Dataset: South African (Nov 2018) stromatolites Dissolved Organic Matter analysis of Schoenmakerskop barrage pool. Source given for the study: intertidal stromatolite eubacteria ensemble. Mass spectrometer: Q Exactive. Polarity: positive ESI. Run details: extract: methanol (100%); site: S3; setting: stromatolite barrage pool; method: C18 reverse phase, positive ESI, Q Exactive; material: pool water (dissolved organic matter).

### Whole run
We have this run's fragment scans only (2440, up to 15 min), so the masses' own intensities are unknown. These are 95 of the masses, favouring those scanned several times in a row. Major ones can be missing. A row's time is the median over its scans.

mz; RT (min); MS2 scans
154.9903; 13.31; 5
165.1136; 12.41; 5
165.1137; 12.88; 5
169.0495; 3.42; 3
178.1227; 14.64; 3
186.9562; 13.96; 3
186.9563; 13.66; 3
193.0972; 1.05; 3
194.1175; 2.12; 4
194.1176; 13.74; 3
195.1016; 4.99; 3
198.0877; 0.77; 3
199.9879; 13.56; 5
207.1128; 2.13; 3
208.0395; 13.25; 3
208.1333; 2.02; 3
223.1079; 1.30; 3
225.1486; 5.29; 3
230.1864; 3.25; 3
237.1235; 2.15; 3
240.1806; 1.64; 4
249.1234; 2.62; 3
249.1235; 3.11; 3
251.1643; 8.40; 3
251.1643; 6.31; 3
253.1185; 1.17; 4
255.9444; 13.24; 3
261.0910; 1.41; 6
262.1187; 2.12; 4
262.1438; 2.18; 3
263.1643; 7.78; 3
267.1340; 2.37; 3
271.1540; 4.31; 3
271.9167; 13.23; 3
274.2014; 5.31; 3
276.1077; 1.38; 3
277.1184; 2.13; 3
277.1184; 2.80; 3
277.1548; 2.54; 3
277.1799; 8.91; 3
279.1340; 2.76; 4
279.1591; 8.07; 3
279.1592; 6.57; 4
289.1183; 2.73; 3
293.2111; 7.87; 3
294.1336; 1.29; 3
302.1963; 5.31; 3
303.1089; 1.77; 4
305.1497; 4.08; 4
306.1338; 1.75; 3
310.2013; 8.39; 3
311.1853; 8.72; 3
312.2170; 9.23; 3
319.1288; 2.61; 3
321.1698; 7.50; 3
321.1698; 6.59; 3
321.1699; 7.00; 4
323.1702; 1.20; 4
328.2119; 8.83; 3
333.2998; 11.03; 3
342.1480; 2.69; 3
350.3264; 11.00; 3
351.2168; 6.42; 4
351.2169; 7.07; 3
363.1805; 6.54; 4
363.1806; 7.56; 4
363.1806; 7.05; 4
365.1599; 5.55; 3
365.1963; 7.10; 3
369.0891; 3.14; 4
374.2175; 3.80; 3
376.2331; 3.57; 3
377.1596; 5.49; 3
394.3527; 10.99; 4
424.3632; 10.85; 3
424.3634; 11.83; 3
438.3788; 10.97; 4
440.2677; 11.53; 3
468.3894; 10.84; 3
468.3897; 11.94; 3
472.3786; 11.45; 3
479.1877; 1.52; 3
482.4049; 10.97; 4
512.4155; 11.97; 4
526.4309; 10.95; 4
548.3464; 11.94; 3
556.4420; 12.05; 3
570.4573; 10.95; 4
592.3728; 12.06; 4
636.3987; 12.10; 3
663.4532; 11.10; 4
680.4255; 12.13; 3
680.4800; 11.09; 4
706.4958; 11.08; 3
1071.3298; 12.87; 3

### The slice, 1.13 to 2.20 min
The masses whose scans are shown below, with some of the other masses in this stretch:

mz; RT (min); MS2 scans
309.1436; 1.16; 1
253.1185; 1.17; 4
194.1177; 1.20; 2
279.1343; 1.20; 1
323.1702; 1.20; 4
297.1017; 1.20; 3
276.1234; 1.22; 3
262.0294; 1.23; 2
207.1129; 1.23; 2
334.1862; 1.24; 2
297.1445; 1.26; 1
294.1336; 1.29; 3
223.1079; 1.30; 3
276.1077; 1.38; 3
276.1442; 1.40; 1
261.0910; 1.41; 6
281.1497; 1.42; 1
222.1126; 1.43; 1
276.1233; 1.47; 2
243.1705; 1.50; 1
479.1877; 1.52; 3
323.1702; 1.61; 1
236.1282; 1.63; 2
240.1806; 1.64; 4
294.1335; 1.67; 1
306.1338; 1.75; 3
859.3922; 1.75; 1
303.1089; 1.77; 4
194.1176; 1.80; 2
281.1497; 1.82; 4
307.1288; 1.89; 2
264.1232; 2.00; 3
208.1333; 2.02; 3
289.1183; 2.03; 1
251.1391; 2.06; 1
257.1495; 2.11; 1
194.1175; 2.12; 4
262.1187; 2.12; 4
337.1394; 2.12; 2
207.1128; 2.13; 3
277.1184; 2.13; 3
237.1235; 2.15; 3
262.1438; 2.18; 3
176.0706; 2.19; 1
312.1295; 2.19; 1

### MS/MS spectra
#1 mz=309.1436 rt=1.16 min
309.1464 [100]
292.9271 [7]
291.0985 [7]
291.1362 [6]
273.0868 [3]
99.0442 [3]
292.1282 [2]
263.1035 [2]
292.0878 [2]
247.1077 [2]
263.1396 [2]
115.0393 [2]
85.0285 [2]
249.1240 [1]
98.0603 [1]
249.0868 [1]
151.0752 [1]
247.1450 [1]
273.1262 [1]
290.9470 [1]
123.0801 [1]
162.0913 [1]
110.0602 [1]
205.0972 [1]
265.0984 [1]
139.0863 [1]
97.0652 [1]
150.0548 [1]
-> Small ions: 151.0752 C9H11O2+, 139.0863 C7H11N2O+, 123.0801 C8H11O+, 115.0393 C5H7O3+, 110.0602 C6H8NO+, 99.0442 C5H7O2+, 98.0603 C5H8NO+, 97.0652 C6H9O+, 85.0285 C4H5O2+. No confident formula. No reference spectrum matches.

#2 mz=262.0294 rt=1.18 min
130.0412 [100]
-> Tentatively Emtricitabine carboxylic acid, Nc1nc(=O)n(C2CSC(C(=O)O)O2)cc1F (C8H8FN3O4S, [M+H]+).
Chance of each structure for C8H8FN3O4S [M+H]+: 0.57 Emtricitabine carboxylic acid, Nc1nc(=O)n(C2CSC(C(=O)O)O2)cc1F; 0.43 not listed
Peaks: 130.0412: C4H5FN3O+ (loss of C4H4O3S)

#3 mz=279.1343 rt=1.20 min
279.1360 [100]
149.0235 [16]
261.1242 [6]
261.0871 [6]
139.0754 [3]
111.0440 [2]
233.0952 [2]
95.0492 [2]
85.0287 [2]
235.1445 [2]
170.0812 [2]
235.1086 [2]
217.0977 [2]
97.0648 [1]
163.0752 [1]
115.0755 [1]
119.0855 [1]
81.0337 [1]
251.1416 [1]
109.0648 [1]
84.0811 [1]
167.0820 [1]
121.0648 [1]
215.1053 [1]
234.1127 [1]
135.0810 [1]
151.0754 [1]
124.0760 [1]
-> Precursor loses H2O to 261.1242, CO2 to 235.1445. Small ions: 170.0812 C8H12NO3+, 151.0754 C9H11O2+, 139.0754 C8H11O2+, 124.0760 C7H10NO+, 121.0648 C8H9O+, 119.0855 C9H11+, 115.0755 C6H11O2+, 111.0440 C6H7O2+, 109.0648 C7H9O+, 97.0648 C6H9O+, 95.0492 C6H7O+, 85.0287 C4H5O2+, 84.0811 C5H10N+, 81.0337 C5H5O+. No confident formula. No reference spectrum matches.

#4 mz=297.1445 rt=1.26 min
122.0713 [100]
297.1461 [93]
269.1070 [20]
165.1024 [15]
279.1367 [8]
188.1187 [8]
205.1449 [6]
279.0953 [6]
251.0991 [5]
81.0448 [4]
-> Ion formula probably C15H17N6O+.
Peaks: 81.0448: C4H5N2+; 122.0713: C6H8N3+ (loss of C9H9N3O); 165.1024: C9H13N2O+ (loss of C6H4N4); 188.1187: C11H14N3+ (loss of C4H3N3O); 297.1461: precursor

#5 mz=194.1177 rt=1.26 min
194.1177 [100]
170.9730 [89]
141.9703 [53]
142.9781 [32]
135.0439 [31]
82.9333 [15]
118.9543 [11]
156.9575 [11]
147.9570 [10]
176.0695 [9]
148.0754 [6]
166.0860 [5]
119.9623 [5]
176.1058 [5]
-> Composition C11H16NO2+; not identified further. This scan alone may not settle the call.

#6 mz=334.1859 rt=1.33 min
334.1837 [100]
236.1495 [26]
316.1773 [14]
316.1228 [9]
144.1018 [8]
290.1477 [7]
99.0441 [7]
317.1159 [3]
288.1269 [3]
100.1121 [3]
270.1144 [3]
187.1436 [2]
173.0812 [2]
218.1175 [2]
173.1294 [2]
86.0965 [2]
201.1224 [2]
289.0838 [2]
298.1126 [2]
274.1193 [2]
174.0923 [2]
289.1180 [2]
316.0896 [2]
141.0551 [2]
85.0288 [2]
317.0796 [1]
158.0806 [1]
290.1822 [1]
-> Small ions: 173.0812 C8H13O4+, 144.1018 C7H14NO2+, 141.0551 C7H9O3+, 100.1121 C6H14N+, 99.0441 C5H7O2+, 86.0965 C5H12N+, 85.0288 C4H5O2+. No confident formula. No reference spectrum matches.

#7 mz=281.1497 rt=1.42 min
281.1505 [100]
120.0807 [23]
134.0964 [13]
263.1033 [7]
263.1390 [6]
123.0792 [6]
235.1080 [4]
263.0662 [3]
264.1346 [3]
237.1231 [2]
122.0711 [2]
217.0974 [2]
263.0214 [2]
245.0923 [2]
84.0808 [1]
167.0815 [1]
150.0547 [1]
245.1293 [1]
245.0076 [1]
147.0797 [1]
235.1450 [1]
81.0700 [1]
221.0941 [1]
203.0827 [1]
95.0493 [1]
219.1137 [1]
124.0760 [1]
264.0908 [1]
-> Ion C14H21N2O4+, likely [M+H]+ of C14H20N2O4; structure open. Class: Carboxylic acids and derivatives.
Chance of each structure for C14H20N2O4 [M+H]+: 0.13 CNC(Cc1ccccc1)C(=O)NC(C(=O)O)C(C)O; 0.06 2-[[4-(dimethylamino)phenyl]methylamino]pentanedioic acid, CN(C)c1ccc(CNC(CCC(=O)O)C(=O)O)cc1; 0.81 not listed
Peaks: 81.0700: C6H9+; 84.0808: C5H10N+ (loss of C9H11NO4); 95.0493: C6H7O+ (loss of C8H14N2O3); 120.0807: C8H10N+ (loss of C6H11NO4); 124.0760: C7H10NO+ (loss of C7H11NO3); 134.0964: C9H12N+ (loss of C5H9NO4); 147.0797: C10H11O+ (loss of C4H10N2O3); 150.0547: C8H8NO2+ (loss of C6H13NO2); 167.0815: C8H11N2O2+ (loss of C6H10O2); 217.0974: C12H13N2O2+; 219.1137: C12H15N2O2+ (loss of C2H6O2); 235.1080: C12H15N2O3+ (loss of C2H6O); 235.1450: C13H19N2O2+ (loss of CH2O2); 237.1231: C12H17N2O3+ (loss of C2H4O); 245.1293: C14H17N2O2+ (loss of 2 H2O); 263.1390: C14H19N2O3+ (loss of H2O); 281.1505: precursor

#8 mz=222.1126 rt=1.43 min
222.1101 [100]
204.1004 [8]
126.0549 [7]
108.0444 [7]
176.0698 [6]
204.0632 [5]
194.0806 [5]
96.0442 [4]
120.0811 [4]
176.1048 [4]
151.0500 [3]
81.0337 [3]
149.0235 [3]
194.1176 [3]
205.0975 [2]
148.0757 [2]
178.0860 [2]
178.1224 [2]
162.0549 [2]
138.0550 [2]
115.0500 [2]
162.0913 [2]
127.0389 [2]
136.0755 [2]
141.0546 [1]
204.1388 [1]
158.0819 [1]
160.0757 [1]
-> Precursor loses CO to 194.1176, C2H4 to 194.0806, CO2 to 178.1224, C2H6O to 176.0698. Small ions: 141.0546 C7H9O3+, 138.0550 C7H8NO2+, 136.0755 C8H10NO+, 127.0389 C6H7O3+, 126.0549 C6H8NO2+, 120.0811 C8H10N+, 108.0444 C6H6NO+, 96.0442 C5H6NO+, 81.0337 C5H5O+. Possible markers: 136.0755 (tyrosine immonium), 120.0811 (phenylalanine immonium). No confident formula. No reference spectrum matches.

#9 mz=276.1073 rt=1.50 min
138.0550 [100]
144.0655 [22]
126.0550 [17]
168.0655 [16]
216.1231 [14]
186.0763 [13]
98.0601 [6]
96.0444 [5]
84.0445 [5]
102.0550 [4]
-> Likely N-Acetylmuramic Acid, CC(=O)NC1C(O)OC(CO)C(O)C1OC(C)C(=O)O (C11H19NO8, [M+H-H2O]+). Class: Organooxygen compounds.
Chance of each structure: 0.76 N-Acetylmuramic Acid, CC(=O)NC1C(O)OC(CO)C(O)C1OC(C)C(=O)O as [M+H-H2O]+; 0.13 CC(O)=NC1C2OCC(O2)C(O)C1OC(C)C(=O)O as [M+H]+; 0.11 not listed
Peaks: 84.0445: C4H6NO+ (loss of C7H12O6); 96.0444: C5H6NO+ (loss of C6H12O6); 98.0601: C5H8NO+ (loss of C6H10O6); 102.0550: C4H8NO2+ (loss of C7H10O5); 126.0550: C6H8NO2+ (loss of C5H10O5); 138.0550: C7H8NO2+ (loss of C4H10O5); 144.0655: C6H10NO3+ (loss of C5H8O4); 168.0655: C8H10NO3+ (loss of C3H8O4); 186.0763: C8H12NO4+ (loss of C3H6O3)

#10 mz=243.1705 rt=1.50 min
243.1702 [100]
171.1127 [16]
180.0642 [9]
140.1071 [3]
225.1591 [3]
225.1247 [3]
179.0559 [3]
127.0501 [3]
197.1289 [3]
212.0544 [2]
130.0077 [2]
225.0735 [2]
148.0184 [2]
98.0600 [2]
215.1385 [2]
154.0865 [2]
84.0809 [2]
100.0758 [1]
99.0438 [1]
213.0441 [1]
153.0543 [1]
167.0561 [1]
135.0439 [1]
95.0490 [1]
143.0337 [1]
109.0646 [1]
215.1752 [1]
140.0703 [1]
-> Ion formula probably C12H23N2O3+.
Peaks: 84.0809: C5H10N+ (loss of C7H13NO3); 95.0490: C6H7O+ (loss of C6H16N2O2); 98.0600: C5H8NO+ (loss of C7H15NO2); 99.0438: C5H7O2+ (loss of C7H16N2O); 100.0758: C5H10NO+ (loss of C7H13NO2); 109.0646: C7H9O+ (loss of C5H14N2O2); 127.0501: C5H7N2O2+ (loss of C7H16O); 140.0703: C7H10NO2+ (loss of C5H13NO); 140.1071: C8H14NO+ (loss of C4H9NO2); 154.0865: C8H12NO2+ (loss of C4H11NO); 171.1127: C8H15N2O2+ (loss of C4H8O); 197.1289: C10H17N2O2+ (loss of C2H6O); 215.1385: C10H19N2O3+ (loss of C2H4); 215.1752: C11H23N2O2+ (loss of CO); 225.1591: C12H21N2O2+ (loss of H2O); 243.1702: precursor

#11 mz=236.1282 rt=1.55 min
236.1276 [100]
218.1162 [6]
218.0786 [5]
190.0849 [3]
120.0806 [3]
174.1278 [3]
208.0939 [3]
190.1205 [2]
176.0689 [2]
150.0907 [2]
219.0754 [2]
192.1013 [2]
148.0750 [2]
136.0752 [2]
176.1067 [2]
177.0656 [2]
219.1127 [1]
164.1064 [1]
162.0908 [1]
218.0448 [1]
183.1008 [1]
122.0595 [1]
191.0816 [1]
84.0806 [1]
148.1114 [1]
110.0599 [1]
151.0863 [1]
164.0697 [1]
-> Ion formula probably C13H18NO3+. This scan alone may not settle the call.
Chance of each structure for C13H17NO3 [M+H]+: 0.07 1-(4-ethoxyphenyl)-5-hydroxypiperidin-2-one, CCOc1ccc(N2CC(O)CCC2=O)cc1; 0.03 Virosine B, O=C1C=C2CC3C(O)CC2(O1)C1CCCCN31; 0.90 not listed
Peaks: 84.0806: C5H10N+ (loss of C8H8O3); 110.0599: C6H8NO+ (loss of C7H10O2); 120.0806: C8H10N+ (loss of C5H8O3); 122.0595: C7H8NO+ (loss of C6H10O2); 136.0752: C8H10NO+ (loss of C5H8O2); 148.0750: C9H10NO+ (loss of C4H8O2); 148.1114: C10H14N+ (loss of C3H4O3); 150.0907: C9H12NO+ (loss of C4H6O2); 162.0908: C10H12NO+ (loss of C3H6O2); 164.0697: C9H10NO2+ (loss of C4H8O); 164.1064: C10H14NO+ (loss of C3H4O2); 174.1278: C12H16N+ (loss of CH2O3); 176.1067: C11H14NO+ (loss of C2H4O2); 183.1008: C10H15O3+ (loss of C3H3N); 192.1013: C11H14NO2+ (loss of C2H4O); 236.1276: precursor

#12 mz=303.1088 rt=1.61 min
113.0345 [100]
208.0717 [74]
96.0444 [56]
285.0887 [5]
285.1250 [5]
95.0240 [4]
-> Tentative formulas, best first: C14H15N4O4+ 0.63. If right, neutral C14H14N4O4, [M+H]+. If C14H15N4O4+: fragments: 208.0717 C9H10N3O3+, 113.0345 C4H5N2O2+, 96.0444 C5H6NO+, 95.0240 C4H3N2O+. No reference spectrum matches.

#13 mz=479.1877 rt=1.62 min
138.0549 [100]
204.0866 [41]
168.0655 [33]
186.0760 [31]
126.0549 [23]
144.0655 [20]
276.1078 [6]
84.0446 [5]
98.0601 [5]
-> Likely (NAG)(NAM)-None, CC(=O)NC1C(OC2C(CO)OC(O)C(NC(C)=O)C2OC(C)C(=O)O)OC(CO)C(O)C1O or a close isomer (C19H32N2O13, [M+H-H2O]+). Class: Organooxygen compounds.
Chance of each structure: 0.48 (NAG)(NAM)-None, CC(=O)NC1C(OC2C(CO)OC(O)C(NC(C)=O)C2OC(C)C(=O)O)OC(CO)C(O)C1O as [M+H-H2O]+; 0.07 (NAG)(anNAM)-None, CC(=O)NC1C(OC2C3COC(O3)C(NC(C)=O)C2OC(C)C(=O)O)OC(CO)C(O)C1O as [M+H]+; 0.07 beta-MurNAc-(1->4)-GlcpNAc, CC(=O)NC1C(O)OC(CO)C(OC2OC(CO)C(O)C(OC(C)C(=O)O)C2NC(C)=O)C1O as [M+H-H2O]+; 0.03 CC(=O)NC1C(OC(=O)C(C)OC2C(O)C(CO)OC(O)C2NC(C)=O)OC(CO)C(O)C1O as [M+H-H2O]+; 0.35 not listed
Peaks: 84.0446: C4H6NO+; 98.0601: C5H8NO+; 126.0549: C6H8NO2+; 138.0549: C7H8NO2+; 144.0655: C6H10NO3+; 168.0655: C8H10NO3+; 186.0760: C8H12NO4+; 204.0866: C8H14NO5+; 276.1078: C11H18NO7+

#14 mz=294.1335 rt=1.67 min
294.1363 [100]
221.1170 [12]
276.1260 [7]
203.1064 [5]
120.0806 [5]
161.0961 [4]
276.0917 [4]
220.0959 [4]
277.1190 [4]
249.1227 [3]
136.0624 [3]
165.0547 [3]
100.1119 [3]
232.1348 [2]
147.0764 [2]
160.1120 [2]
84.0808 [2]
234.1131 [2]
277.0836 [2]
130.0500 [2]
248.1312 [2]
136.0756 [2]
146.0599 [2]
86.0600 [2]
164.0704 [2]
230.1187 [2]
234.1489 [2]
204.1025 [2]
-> Precursor loses C2H4O2 to 234.1131. Small ions: 160.1120 C11H14N+, 147.0764 C5H11N2O3+, 136.0756 C8H10NO+, 130.0500 C5H8NO3+, 120.0806 C8H10N+, 100.1119 C6H14N+, 86.0600 C4H8NO+, 84.0808 C5H10N+. Possible markers: 136.0756 (tyrosine immonium), 120.0806 (phenylalanine immonium), 84.0808 (lysine or pipecolate immonium). No confident formula. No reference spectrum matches.

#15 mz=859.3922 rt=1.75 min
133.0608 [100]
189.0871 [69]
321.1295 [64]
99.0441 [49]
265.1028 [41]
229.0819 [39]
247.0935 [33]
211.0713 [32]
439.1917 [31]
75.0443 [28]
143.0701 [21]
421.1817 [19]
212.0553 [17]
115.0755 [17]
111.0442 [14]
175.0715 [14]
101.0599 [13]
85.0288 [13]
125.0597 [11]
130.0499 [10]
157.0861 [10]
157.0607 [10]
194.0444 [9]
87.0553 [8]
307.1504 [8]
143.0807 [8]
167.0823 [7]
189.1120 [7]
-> Small ions: 157.0861 C8H13O3+, 157.0607 C6H9N2O3+, 143.0701 C7H11O3+, 130.0499 C5H8NO3+, 125.0597 C7H9O2+, 115.0755 C6H11O2+, 111.0442 C6H7O2+, 101.0599 C5H9O2+, 99.0441 C5H7O2+, 87.0553 C3H7N2O+, 85.0288 C4H5O2+, 75.0443 C3H7O2+. No confident formula. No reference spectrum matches.

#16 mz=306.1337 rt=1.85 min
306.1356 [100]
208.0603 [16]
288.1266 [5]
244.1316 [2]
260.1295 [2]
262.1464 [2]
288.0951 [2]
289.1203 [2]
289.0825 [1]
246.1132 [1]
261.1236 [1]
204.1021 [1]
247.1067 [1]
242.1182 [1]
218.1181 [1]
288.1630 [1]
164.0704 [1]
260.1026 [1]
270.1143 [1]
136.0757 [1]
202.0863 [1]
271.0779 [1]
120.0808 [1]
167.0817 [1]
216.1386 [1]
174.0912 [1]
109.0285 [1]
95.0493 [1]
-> Small ions: 167.0817 C8H11N2O2+, 136.0757 C8H10NO+, 120.0808 C8H10N+. No confident formula. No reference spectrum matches.

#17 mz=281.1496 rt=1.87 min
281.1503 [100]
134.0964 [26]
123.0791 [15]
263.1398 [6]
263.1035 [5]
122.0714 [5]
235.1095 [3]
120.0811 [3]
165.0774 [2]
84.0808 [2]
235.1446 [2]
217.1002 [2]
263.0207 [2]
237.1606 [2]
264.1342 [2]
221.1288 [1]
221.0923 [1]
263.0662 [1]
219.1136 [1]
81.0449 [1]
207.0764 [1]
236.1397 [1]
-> Ion C14H21N2O4+, likely [M+H]+ of C14H20N2O4; structure open. Class: Carboxylic acids and derivatives.
Chance of each structure for C14H20N2O4 [M+H]+: 0.13 CNC(Cc1ccccc1)C(=O)NC(C(=O)O)C(C)O; 0.06 2-[[4-(dimethylamino)phenyl]methylamino]pentanedioic acid, CN(C)c1ccc(CNC(CCC(=O)O)C(=O)O)cc1; 0.81 not listed
Peaks: 81.0449: C4H5N2+; 84.0808: C5H10N+ (loss of C9H11NO4); 120.0811: C8H10N+ (loss of C6H11NO4); 134.0964: C9H12N+ (loss of C5H9NO4); 207.0764: C10H11N2O3+ (loss of C4H10O); 219.1136: C12H15N2O2+ (loss of C2H6O2); 221.0923: C11H13N2O3+ (loss of C3H8O); 221.1288: C12H17N2O2+ (loss of C2H4O2); 235.1446: C13H19N2O2+ (loss of CH2O2); 237.1606: C13H21N2O2+ (loss of CO2); 263.1398: C14H19N2O3+ (loss of H2O); 281.1503: precursor

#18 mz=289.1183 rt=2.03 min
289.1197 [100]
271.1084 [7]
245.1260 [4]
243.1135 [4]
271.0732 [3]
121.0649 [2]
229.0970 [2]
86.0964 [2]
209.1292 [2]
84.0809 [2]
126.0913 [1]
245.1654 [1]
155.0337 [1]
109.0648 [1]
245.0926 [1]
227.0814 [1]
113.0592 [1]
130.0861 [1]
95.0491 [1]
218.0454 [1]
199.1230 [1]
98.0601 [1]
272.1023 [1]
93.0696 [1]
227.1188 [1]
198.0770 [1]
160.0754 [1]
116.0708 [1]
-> Ion C15H17N2O4+, likely [M+H]+ of C15H16N2O4; structure open.
Chance of each structure for C15H16N2O4 [M+H]+: 0.42 Apaziquone, Cn1c(C=CCO)c(CO)c2c1C(=O)C=C(N1CC1)C2=O; 0.58 not listed
Peaks: 84.0809: C5H10N+; 86.0964: C5H12N+; 93.0696: C7H9+ (loss of C8H8N2O4); 95.0491: C6H7O+ (loss of C9H10N2O3); 98.0601: C5H8NO+ (loss of C10H9NO3); 109.0648: C7H9O+ (loss of C8H8N2O3); 113.0592: C6H9O2+ (loss of C9H8N2O2); 116.0708: C5H10NO2+ (loss of C10H7NO2); 121.0649: C8H9O+ (loss of C7H8N2O3); 126.0913: C7H12NO+ (loss of C8H5NO3); 130.0861: C6H12NO2+ (loss of C9H5NO2); 155.0337: C7H7O4+ (loss of C8H10N2); 160.0754: C10H10NO+ (loss of C5H7NO3); 198.0770: C9H12NO4+ (loss of C6H5N); 199.1230: C13H15N2+ (loss of C2H2O4); 218.0454: C11H8NO4+ (loss of C4H9N); 227.0814: C13H11N2O2+ (loss of C2H6O2); 227.1188: C14H15N2O+ (loss of CH2O3); 229.0970: C13H13N2O2+ (loss of C2H4O2); 243.1135: C14H15N2O2+ (loss of CH2O2); 245.0926: C13H13N2O3+ (loss of C2H4O); 271.1084: C15H15N2O3+ (loss of H2O); 289.1197: precursor

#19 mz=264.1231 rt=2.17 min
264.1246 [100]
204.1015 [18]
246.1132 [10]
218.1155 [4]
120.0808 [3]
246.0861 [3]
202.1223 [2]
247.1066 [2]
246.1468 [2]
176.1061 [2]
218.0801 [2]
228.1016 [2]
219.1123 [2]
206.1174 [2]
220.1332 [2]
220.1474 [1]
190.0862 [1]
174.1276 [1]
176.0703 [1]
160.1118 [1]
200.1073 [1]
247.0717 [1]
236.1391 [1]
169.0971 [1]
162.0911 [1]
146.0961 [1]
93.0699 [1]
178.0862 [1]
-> Precursor loses H2O to 246.1132, 2 H2O to 228.1016, C2H6O to 218.0801, C2H4O2 to 204.1015. Tentative formulas, best first: C14H18NO4+ 0.87. If right, neutral C14H17NO4, [M+H]+. If C14H18NO4+: peaks explained: 246.1132 C14H16NO3+, 228.1016 C14H14NO2+, 220.1332 C13H18NO2+, 218.0801 C12H12NO3+, 206.1174 C12H16NO2+, 204.1015 C12H14NO2+, 202.1223 C13H16NO+, 200.1073 C13H14NO+, 190.0862 C11H12NO2+, 178.0862 C10H12NO2+, 176.1061 C11H14NO+, 176.0703 C10H10NO2+, 174.1276 C12H16N+, 162.0911 C10H12NO+, 160.1118 C11H14N+, 146.0961 C10H12N+, 120.0808 C8H10N+, 93.0699 C7H9+. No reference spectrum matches.

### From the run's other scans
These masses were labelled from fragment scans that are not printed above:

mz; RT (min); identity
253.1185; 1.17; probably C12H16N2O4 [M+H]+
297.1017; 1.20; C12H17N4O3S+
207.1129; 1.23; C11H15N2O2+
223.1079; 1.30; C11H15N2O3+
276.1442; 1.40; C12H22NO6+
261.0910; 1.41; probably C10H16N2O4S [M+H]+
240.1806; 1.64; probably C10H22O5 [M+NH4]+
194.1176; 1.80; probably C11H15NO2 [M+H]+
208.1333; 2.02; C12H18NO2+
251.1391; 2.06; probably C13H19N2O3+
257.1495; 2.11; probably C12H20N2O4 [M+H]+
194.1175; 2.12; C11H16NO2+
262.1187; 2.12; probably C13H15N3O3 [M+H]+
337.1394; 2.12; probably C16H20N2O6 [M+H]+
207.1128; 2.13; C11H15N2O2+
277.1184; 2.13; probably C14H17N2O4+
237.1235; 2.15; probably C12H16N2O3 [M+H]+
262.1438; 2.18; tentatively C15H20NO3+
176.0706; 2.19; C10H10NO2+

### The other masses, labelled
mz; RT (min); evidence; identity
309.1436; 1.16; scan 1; not assigned
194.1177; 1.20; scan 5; probably C11H16NO2+
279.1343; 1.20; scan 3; not assigned
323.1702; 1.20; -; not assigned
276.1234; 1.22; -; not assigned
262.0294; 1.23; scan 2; tentatively Emtricitabine carboxylic acid, C8H8FN3O4S [M+H]+
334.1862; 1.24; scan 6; not assigned
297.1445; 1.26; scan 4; tentatively C15H17N6O+
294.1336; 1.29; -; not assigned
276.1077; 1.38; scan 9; likely N-Acetylmuramic Acid, C11H19NO8 [M+H-H2O]+
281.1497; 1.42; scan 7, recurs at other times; probably C14H20N2O4 [M+H]+ (perhaps background, or a peak's tail)
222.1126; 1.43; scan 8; not assigned
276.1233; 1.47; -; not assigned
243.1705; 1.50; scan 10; tentatively C12H23N2O3+
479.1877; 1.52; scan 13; likely (NAG)(NAM)-None or an isomer, C19H32N2O13 [M+H-H2O]+
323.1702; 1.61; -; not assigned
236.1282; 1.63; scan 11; tentatively C13H18NO3+
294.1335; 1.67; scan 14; not assigned
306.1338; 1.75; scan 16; not assigned
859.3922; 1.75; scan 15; not assigned
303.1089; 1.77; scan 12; not assigned
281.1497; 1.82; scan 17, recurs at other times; probably C14H20N2O4 [M+H]+ (perhaps background, or a peak's tail)
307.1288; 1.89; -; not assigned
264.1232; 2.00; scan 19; not assigned
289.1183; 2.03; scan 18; probably C15H16N2O4 [M+H]+
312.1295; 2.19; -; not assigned